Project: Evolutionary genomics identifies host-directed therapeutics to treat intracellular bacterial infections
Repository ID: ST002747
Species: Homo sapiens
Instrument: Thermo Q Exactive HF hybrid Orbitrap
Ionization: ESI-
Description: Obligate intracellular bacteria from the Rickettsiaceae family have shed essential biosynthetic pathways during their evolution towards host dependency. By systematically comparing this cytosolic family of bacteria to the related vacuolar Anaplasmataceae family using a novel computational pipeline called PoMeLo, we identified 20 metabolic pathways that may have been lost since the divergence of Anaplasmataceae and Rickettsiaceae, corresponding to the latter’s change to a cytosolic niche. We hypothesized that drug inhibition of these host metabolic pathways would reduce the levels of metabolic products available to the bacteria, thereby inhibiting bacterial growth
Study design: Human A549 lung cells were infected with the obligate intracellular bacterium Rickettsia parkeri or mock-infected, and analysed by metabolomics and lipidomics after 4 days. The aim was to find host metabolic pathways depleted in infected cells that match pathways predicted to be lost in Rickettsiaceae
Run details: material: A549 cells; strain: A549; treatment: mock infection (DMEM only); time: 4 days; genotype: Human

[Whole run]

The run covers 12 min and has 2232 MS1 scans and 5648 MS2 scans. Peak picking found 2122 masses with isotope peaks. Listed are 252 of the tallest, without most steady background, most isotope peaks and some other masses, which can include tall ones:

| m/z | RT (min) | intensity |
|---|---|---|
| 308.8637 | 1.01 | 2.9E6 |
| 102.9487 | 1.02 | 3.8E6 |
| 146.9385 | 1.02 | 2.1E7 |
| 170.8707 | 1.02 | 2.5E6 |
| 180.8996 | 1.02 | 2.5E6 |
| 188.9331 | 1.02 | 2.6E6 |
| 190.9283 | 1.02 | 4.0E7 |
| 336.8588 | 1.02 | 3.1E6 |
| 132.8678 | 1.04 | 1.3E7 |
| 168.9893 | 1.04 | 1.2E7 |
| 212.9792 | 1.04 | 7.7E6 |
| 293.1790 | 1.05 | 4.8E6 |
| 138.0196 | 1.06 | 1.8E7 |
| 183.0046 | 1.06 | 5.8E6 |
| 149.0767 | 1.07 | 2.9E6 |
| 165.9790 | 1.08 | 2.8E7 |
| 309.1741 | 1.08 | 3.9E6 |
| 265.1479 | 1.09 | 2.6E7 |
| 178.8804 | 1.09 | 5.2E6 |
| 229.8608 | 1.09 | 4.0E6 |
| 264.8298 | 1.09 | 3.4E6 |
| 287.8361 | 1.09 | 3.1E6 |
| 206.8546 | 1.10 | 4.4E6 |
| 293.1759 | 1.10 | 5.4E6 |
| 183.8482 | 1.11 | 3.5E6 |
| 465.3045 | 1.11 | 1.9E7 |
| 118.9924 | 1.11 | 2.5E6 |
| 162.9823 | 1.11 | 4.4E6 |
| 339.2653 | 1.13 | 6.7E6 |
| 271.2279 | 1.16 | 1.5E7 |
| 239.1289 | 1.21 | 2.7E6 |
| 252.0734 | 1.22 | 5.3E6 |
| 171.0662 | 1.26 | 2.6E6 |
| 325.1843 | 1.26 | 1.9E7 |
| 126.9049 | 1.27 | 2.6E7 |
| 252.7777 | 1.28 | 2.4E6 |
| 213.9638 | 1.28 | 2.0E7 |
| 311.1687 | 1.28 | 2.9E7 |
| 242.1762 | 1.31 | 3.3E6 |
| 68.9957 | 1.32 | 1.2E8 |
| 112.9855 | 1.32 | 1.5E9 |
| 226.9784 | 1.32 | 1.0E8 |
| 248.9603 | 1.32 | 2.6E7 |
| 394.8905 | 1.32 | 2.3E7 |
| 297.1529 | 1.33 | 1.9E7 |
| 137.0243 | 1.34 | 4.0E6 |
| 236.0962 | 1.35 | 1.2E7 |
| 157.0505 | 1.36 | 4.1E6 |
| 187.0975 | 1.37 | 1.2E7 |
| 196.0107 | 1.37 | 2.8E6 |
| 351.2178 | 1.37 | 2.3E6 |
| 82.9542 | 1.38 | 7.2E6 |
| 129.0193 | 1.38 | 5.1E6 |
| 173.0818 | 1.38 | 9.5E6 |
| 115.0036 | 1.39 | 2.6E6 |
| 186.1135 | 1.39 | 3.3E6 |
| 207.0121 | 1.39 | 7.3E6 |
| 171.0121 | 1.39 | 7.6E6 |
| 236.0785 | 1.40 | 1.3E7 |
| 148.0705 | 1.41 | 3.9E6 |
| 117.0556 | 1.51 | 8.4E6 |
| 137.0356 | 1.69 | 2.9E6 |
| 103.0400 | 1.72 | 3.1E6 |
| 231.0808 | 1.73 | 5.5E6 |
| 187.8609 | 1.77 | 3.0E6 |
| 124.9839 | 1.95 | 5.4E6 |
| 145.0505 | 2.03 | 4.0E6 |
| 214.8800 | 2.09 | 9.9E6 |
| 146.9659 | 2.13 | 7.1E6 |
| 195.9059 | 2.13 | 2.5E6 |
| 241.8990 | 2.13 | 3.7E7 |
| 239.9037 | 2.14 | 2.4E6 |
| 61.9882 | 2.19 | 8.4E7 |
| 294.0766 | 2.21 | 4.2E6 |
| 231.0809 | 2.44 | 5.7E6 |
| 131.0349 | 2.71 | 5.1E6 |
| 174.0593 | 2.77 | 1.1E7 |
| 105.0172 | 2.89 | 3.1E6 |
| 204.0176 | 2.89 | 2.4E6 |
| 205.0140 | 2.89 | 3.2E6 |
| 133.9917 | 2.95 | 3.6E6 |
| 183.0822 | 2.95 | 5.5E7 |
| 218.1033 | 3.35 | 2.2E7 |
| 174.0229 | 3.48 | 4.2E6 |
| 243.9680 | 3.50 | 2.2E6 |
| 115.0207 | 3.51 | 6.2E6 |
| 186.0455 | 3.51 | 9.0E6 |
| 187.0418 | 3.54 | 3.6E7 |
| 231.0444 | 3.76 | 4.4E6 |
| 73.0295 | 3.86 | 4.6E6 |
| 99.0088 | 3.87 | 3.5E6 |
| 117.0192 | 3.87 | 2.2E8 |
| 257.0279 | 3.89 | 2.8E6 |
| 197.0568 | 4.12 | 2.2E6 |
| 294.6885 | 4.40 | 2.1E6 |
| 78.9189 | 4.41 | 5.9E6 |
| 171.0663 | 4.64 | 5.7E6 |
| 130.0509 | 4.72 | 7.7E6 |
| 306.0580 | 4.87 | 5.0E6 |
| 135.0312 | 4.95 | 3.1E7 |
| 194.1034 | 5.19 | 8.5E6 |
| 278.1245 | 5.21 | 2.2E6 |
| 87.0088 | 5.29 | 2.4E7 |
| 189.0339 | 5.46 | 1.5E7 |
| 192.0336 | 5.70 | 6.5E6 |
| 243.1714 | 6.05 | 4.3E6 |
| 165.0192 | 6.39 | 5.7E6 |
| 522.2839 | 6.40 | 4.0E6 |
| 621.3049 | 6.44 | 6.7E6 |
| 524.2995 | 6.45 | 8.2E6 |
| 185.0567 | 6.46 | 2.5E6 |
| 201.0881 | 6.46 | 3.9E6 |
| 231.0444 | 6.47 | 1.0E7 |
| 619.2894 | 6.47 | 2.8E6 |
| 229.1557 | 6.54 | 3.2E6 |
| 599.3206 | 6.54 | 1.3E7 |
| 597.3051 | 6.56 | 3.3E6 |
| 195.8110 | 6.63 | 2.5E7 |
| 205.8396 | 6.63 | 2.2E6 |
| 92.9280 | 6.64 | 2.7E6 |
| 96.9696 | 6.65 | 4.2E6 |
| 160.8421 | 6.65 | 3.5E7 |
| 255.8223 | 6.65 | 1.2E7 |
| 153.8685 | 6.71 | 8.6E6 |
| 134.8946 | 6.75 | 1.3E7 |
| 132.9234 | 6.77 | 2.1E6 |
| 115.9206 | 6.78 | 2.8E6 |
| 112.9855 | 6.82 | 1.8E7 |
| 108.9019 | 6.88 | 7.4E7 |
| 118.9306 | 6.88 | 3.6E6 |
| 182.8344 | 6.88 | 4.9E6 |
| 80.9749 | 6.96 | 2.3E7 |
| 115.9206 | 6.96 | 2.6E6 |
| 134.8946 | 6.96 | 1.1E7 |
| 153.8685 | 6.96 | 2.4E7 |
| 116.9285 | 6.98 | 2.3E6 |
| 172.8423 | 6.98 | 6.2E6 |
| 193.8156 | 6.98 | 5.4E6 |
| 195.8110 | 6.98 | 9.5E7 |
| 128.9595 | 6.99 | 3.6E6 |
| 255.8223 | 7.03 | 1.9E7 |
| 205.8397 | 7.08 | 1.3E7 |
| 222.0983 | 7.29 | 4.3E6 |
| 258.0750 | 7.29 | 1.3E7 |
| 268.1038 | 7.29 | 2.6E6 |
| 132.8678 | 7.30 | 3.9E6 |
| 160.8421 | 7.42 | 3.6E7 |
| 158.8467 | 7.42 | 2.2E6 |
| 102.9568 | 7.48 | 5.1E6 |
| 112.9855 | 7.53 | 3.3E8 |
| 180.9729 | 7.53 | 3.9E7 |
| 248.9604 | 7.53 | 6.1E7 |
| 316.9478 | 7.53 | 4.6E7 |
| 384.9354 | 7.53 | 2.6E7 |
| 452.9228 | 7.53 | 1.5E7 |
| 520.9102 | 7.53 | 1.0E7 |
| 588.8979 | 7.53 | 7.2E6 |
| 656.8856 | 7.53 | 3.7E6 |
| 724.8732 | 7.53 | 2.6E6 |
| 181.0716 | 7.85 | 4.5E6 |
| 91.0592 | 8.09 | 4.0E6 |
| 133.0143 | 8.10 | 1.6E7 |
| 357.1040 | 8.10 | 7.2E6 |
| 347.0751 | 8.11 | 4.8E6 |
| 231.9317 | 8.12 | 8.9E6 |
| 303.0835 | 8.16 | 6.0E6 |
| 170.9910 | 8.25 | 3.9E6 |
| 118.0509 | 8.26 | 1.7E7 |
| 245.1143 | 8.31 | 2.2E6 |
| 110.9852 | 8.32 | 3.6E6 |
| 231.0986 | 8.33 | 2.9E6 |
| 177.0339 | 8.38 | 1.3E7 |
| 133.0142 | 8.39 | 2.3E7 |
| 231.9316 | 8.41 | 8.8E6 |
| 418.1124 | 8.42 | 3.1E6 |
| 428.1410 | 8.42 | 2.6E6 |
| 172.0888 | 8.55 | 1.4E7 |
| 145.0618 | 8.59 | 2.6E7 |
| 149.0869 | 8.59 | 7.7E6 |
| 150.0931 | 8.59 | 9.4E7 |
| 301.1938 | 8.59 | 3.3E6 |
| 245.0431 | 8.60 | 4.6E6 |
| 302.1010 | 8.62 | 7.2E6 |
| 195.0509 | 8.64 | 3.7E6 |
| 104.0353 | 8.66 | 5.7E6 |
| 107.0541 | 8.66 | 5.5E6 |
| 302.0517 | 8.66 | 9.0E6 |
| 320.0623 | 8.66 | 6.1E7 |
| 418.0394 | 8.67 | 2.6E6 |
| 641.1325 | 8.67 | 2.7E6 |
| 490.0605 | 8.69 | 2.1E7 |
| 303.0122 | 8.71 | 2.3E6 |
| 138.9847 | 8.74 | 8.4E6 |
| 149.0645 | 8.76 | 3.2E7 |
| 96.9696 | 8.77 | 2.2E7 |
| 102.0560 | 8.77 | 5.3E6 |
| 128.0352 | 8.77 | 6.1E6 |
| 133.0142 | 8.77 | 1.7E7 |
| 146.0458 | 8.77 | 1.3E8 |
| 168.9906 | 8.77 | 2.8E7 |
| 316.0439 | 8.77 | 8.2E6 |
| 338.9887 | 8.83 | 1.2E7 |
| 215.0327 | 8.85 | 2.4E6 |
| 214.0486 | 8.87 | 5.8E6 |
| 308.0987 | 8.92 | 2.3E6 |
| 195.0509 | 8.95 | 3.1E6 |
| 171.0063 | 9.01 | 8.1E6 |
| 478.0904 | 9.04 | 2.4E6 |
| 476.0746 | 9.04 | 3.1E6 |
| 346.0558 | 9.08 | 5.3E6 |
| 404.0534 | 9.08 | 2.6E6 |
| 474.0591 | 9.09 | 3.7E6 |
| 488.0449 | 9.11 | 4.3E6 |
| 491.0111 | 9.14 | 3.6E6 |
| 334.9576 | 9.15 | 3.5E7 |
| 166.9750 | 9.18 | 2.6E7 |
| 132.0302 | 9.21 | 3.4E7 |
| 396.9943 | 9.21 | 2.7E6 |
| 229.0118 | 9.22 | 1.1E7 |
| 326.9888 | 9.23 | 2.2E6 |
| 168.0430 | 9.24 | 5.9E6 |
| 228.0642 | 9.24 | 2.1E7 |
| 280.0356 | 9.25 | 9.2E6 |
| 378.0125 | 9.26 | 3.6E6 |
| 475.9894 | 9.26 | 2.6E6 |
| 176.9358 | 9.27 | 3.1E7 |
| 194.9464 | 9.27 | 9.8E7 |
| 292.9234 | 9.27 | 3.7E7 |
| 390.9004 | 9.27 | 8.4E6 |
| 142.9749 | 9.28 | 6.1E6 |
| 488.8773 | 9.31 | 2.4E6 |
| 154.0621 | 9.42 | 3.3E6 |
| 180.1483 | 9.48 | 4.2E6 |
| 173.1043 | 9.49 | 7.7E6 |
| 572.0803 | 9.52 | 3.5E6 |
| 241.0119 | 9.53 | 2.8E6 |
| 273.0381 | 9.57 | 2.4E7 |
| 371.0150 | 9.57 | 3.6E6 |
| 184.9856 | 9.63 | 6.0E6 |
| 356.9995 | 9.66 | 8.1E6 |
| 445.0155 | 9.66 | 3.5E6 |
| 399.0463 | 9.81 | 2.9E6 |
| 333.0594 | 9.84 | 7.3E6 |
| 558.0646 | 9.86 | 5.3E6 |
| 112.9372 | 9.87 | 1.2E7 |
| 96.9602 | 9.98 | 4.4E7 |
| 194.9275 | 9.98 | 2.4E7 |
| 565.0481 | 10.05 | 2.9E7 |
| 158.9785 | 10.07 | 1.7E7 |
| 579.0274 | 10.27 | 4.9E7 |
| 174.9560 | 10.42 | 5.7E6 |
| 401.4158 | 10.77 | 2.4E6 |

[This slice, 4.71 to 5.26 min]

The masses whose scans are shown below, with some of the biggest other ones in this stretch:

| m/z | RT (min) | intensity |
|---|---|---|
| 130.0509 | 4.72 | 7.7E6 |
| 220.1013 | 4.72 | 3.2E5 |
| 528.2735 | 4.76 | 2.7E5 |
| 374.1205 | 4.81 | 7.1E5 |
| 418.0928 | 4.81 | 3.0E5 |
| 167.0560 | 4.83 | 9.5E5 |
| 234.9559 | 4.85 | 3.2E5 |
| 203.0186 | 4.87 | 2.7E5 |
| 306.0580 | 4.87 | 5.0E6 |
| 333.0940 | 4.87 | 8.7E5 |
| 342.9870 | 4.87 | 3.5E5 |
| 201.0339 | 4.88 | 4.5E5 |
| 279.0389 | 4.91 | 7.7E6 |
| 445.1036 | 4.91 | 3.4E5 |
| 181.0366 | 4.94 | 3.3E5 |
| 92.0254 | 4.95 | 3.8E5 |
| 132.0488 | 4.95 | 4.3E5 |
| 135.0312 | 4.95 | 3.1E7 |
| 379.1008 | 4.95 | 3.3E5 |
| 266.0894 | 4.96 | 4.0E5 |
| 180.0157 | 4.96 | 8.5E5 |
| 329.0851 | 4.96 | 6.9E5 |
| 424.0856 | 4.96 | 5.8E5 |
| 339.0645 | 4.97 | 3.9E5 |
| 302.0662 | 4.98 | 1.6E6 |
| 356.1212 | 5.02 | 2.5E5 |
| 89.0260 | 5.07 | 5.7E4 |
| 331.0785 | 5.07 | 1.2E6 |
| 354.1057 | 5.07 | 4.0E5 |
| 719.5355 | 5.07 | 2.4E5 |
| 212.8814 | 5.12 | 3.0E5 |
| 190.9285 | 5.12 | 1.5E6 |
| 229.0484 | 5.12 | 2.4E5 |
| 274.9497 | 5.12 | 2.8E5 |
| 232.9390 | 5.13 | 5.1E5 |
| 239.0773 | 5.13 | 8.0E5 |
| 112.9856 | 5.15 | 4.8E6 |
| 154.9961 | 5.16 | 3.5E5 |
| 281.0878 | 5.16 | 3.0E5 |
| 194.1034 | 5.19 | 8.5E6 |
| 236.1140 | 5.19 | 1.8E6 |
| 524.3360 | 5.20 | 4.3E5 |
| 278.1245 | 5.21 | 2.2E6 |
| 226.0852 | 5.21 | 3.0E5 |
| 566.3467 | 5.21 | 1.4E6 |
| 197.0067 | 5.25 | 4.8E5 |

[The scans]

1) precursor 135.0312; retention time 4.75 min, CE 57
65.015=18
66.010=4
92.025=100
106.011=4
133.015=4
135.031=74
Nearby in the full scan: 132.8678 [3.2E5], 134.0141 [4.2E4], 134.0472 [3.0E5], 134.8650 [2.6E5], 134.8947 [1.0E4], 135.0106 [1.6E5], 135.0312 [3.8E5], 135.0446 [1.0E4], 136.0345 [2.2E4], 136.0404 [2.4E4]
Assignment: Composition C5H3N4O-; not identified further. (p = 1.00). Likely class: Imidazopyrimidines.
Assigned peaks:
  135.031 C5H3N4O- (precursor)
  92.025 C4H2N3- (loss of HNCO)
  65.015 C3HN2- (loss of C2H2N2O)

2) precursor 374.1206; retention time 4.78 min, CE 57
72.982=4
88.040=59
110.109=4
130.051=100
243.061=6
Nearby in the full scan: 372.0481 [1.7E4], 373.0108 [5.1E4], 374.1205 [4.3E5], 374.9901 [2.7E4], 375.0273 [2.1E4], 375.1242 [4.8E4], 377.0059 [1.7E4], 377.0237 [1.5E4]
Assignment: Candidate ion formulas, none certain: C14H20N3O9- 0.75; C20H18F2NO4- 0.23. Top candidate: [M-H]- of C14H21N3O9. If C14H20N3O9-: assigned product ions: 243.061 C9H11N2O6-, 130.051 C5H8NO3-, 88.040 C3H6NO2-.

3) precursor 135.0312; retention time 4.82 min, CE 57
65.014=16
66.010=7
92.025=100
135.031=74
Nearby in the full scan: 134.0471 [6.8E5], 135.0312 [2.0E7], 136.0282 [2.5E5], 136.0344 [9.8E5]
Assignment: Composition C5H3N4O-; not identified further. (p = 1.00).
Assigned peaks:
  135.031 C5H3N4O- (precursor)
  92.025 C4H2N3- (loss of HNCO)
  65.014 C3HN2- (loss of C2H2N2O)

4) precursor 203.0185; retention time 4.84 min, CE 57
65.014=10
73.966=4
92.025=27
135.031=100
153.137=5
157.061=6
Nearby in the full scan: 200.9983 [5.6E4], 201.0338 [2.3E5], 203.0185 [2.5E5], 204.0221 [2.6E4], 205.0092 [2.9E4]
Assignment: Best ion formula, uncertain: C6H4N4NaO3-. This ion alone may not settle the call. (p = 0.77).
Assigned peaks:
  135.031 C5H3N4O- (loss of CHNaO2)
  92.025 C4H2N3-
  65.014 C3HN2-

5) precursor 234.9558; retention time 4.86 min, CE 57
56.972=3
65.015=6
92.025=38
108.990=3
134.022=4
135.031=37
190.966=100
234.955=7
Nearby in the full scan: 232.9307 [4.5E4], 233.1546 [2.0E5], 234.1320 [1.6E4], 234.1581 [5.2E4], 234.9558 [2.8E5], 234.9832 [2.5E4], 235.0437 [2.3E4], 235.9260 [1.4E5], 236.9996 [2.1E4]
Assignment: Mass differences fit CO2 to 190.966.

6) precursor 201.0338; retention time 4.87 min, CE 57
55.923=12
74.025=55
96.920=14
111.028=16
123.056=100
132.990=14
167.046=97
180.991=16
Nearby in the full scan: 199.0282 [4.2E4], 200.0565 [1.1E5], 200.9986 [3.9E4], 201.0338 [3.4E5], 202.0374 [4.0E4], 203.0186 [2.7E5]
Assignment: Composition C7H9N2O3S-; not identified further. (p = 0.94). Likely class: Carboxylic acids and derivatives.
Assigned peaks:
  167.046 C7H7N2O3- (loss of H2S)
  123.056 C6H7N2O- (loss of CH2O2S)
  111.028 C6H7S- (loss of CH2N2O3)
  74.025 C2H4NO2-

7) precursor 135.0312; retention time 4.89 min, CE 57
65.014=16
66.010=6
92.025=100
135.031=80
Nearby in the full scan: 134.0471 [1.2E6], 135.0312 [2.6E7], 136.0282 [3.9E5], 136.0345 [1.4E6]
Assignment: Composition C5H3N4O-; not identified further. (p = 1.00). Likely class: Imidazopyrimidines.
Assigned peaks:
  135.031 C5H3N4O- (precursor)
  92.025 C4H2N3- (loss of HNCO)
  65.014 C3HN2- (loss of C2H2N2O)

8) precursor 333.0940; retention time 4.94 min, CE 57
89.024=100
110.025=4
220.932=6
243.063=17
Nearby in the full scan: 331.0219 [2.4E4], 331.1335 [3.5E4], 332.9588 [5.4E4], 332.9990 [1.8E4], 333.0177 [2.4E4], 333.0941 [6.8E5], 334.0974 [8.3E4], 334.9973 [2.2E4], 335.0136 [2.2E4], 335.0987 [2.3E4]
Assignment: Best ion formula, uncertain: C12H17N2O9-. (p = 0.60).
Assigned peaks:
  243.063 C9H11N2O6- (loss of C3H6O3)
  110.025 C5H4NO2-
  89.024 C3H5O3-

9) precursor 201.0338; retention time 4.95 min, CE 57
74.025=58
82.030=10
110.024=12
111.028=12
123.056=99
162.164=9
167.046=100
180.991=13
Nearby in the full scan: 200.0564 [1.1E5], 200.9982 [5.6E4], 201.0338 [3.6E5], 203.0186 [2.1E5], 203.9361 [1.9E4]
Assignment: Ion C7H9N2O3S-, likely [M-H]- of C7H10N2O3S; structure open. (p = 0.71).
Assigned peaks:
  167.046 C7H7N2O3- (loss of H2S)
  123.056 C6H7N2O- (loss of CH2O2S)
  111.028 C6H7S- (loss of CH2N2O3)
  110.024 C5H4NO2- (loss of C2H5NOS)
  82.030 C4H4NO-
  74.025 C2H4NO2-

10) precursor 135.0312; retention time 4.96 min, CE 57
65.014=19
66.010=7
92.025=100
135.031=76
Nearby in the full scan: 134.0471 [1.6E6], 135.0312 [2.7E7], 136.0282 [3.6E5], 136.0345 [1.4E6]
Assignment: Composition C5H3N4O-; not identified further. (p = 1.00).
Assigned peaks:
  135.031 C5H3N4O- (precursor)
  92.025 C4H2N3- (loss of HNCO)
  65.014 C3HN2- (loss of C2H2N2O)

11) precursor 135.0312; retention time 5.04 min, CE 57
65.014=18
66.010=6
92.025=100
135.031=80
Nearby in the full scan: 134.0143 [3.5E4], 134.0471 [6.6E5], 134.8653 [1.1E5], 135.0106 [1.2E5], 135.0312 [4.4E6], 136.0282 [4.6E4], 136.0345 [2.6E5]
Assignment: Composition C5H3N4O-; not identified further. (p = 1.00).
Assigned peaks:
  135.031 C5H3N4O- (precursor)
  92.025 C4H2N3- (loss of HNCO)
  65.014 C3HN2- (loss of C2H2N2O)

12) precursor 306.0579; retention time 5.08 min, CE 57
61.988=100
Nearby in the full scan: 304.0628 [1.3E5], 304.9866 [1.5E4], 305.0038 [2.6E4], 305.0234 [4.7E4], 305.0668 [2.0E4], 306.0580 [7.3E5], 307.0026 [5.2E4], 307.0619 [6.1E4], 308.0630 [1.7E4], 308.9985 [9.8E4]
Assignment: The ion is best explained as C9H12N3O9-.

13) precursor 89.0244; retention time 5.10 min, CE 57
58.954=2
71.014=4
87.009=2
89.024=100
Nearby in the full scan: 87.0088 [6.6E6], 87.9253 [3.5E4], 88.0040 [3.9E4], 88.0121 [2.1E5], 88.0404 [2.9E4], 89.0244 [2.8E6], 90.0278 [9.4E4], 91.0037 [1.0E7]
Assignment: Ion C3H5O3-, likely [M-H]- of C3H6O3; structure open. (p = 0.97).
Chance of each structure for C3H6O3 [M-H]-:
  Lactic acid, CC(O)C(=O)O: 0.14
  Dihydroxyacetone, O=C(CO)CO: 0.12
  something else: 0.74
Assigned peaks:
  89.024 C3H5O3- (precursor)
  71.014 C3H3O2- (loss of H2O)

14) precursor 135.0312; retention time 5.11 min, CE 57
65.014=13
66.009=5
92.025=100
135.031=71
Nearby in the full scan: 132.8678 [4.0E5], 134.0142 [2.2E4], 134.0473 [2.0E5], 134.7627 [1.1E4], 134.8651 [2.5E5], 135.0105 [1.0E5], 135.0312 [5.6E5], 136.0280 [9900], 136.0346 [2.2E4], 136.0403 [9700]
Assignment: Composition C5H3N4O-; not identified further. (p = 1.00).
Assigned peaks:
  135.031 C5H3N4O- (precursor)
  92.025 C4H2N3- (loss of HNCO)
  65.014 C3HN2- (loss of C2H2N2O)

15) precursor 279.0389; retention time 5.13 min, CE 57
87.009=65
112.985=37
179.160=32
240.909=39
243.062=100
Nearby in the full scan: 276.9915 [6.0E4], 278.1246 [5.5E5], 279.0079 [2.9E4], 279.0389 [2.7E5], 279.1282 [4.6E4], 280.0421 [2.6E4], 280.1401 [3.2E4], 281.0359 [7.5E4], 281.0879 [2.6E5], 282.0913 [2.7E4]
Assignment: Best ion formula, uncertain: C9H12ClN2O6-. (p = 0.51).
Assigned peaks:
  243.062 C9H11N2O6- (loss of HCl)
  87.009 C3H3O3-

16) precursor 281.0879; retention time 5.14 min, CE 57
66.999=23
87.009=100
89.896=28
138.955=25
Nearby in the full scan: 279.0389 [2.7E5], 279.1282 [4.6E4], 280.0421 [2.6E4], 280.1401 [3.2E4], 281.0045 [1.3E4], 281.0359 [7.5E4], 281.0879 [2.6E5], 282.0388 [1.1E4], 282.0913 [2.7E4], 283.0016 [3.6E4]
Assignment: Composition C10H17O9-; not identified further. (p = 0.91).
Assigned peaks:
  87.009 C3H3O3-

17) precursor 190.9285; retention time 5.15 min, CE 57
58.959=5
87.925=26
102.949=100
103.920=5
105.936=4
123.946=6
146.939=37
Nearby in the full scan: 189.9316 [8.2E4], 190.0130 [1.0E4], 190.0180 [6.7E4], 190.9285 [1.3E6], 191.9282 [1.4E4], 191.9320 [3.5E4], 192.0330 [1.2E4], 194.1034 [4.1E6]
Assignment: Likely inorganic or metal-containing ion. (p = 0.80)

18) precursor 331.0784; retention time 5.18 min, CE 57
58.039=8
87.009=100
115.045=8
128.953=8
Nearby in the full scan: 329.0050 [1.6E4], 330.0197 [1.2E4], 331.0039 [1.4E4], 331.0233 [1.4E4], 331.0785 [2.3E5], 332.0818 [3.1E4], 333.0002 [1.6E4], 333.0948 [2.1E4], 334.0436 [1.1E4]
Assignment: Best ion formula, uncertain: C12H15N2O9-. A better scan would help confirm this. (p = 0.71).
Assigned peaks:
  87.009 C3H3O3-

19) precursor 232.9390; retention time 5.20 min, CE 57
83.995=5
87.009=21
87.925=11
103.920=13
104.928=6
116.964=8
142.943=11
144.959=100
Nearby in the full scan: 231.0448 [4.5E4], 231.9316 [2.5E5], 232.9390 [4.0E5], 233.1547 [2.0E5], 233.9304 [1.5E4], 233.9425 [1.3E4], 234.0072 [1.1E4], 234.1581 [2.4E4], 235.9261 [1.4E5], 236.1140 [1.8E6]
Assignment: Likely inorganic or metal-containing ion. (p = 0.80)

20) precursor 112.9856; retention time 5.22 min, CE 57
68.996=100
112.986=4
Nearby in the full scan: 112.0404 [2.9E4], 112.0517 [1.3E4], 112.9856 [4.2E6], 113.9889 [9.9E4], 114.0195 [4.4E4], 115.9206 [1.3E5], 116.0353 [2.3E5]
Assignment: [M-H]- of C2HF3O2; best candidate, uncertain: Trifluoroacetic acid, O=C(O)C(F)(F)F. (p = 0.51). Likely class: Carboxylic acids and derivatives. A better scan would help confirm this.
Chance of each structure for C2HF3O2 [M-H]-:
  Trifluoroacetic acid, O=C(O)C(F)(F)F: 0.51
  2,2-difluoro-2-hydroxyacetyl fluoride, O=C(F)C(O)(F)F: 0.08
  difluoromethyl carbonofluoridate, O=C(F)OC(F)F: 0.04
  something else: 0.37
Assigned peaks:
  112.986 C2F3O2- (precursor)
  68.996 CF3- (loss of CO2)

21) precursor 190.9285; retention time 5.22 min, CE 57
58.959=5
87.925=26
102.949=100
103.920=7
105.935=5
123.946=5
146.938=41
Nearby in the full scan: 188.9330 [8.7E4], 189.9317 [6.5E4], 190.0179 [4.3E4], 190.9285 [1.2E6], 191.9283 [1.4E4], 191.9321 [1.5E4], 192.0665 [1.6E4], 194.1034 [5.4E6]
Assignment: Likely inorganic or metal-containing ion. (p = 0.80)

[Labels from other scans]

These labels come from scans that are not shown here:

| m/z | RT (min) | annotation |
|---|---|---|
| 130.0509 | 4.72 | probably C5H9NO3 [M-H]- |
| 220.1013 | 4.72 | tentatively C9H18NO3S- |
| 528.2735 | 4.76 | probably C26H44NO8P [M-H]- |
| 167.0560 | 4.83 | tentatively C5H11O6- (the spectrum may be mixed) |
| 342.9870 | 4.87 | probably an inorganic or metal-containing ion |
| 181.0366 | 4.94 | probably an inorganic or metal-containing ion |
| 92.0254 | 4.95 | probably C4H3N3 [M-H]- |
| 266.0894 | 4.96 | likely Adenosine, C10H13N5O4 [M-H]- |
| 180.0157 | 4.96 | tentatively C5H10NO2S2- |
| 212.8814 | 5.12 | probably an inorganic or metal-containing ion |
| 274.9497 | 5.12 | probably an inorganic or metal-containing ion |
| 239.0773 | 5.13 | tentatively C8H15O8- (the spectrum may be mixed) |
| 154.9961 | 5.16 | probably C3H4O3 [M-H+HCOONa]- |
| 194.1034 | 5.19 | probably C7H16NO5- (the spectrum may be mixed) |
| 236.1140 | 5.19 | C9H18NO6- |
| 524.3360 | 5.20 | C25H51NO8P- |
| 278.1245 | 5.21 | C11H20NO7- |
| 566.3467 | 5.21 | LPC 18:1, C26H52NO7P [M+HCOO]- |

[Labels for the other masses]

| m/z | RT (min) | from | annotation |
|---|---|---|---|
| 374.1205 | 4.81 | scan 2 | unassigned |
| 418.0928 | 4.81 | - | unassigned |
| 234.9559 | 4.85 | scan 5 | unassigned |
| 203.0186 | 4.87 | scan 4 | tentatively C6H4N4NaO3- |
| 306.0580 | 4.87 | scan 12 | C9H12N3O9- |
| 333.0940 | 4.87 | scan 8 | tentatively C12H17N2O9- |
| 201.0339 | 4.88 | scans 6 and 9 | probably C7H10N2O3S [M-H]- |
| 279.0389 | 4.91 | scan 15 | tentatively C9H12ClN2O6- |
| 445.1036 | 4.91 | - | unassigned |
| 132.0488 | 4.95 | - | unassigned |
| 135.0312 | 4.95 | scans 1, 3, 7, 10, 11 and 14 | C5H3N4O- |
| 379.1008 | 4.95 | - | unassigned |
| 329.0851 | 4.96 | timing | probably [M+NO3]- of the molecule that gives 266.0894 (likely Adenosine) |
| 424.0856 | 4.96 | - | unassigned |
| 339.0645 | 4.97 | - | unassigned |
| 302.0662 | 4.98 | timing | probably [M+Cl]- of the molecule that gives 266.0894 (likely Adenosine) |
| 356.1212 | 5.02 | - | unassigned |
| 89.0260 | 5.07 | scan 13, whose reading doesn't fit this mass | unassigned |
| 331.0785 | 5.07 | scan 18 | tentatively C12H15N2O9- |
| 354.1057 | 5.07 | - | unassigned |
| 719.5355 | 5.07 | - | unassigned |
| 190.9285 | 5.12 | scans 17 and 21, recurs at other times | probably an inorganic or metal-containing ion (perhaps background, or a peak's tail) |
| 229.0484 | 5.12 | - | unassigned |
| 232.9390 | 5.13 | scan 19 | probably an inorganic or metal-containing ion |
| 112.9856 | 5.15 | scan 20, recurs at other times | tentatively Trifluoroacetic acid, C2HF3O2 [M-H]-, usually a lab contaminant (perhaps background, or a peak's tail) |
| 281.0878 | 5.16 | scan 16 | C10H17O9- |
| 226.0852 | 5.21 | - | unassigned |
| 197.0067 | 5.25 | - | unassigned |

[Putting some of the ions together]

- At 4.96 min, 3 masses probably come from one molecule, likely Adenosine (C10H13N5O4): 266.0894 [M-H]-, 302.0662 [M+Cl]- and 329.0851 [M+NO3]-.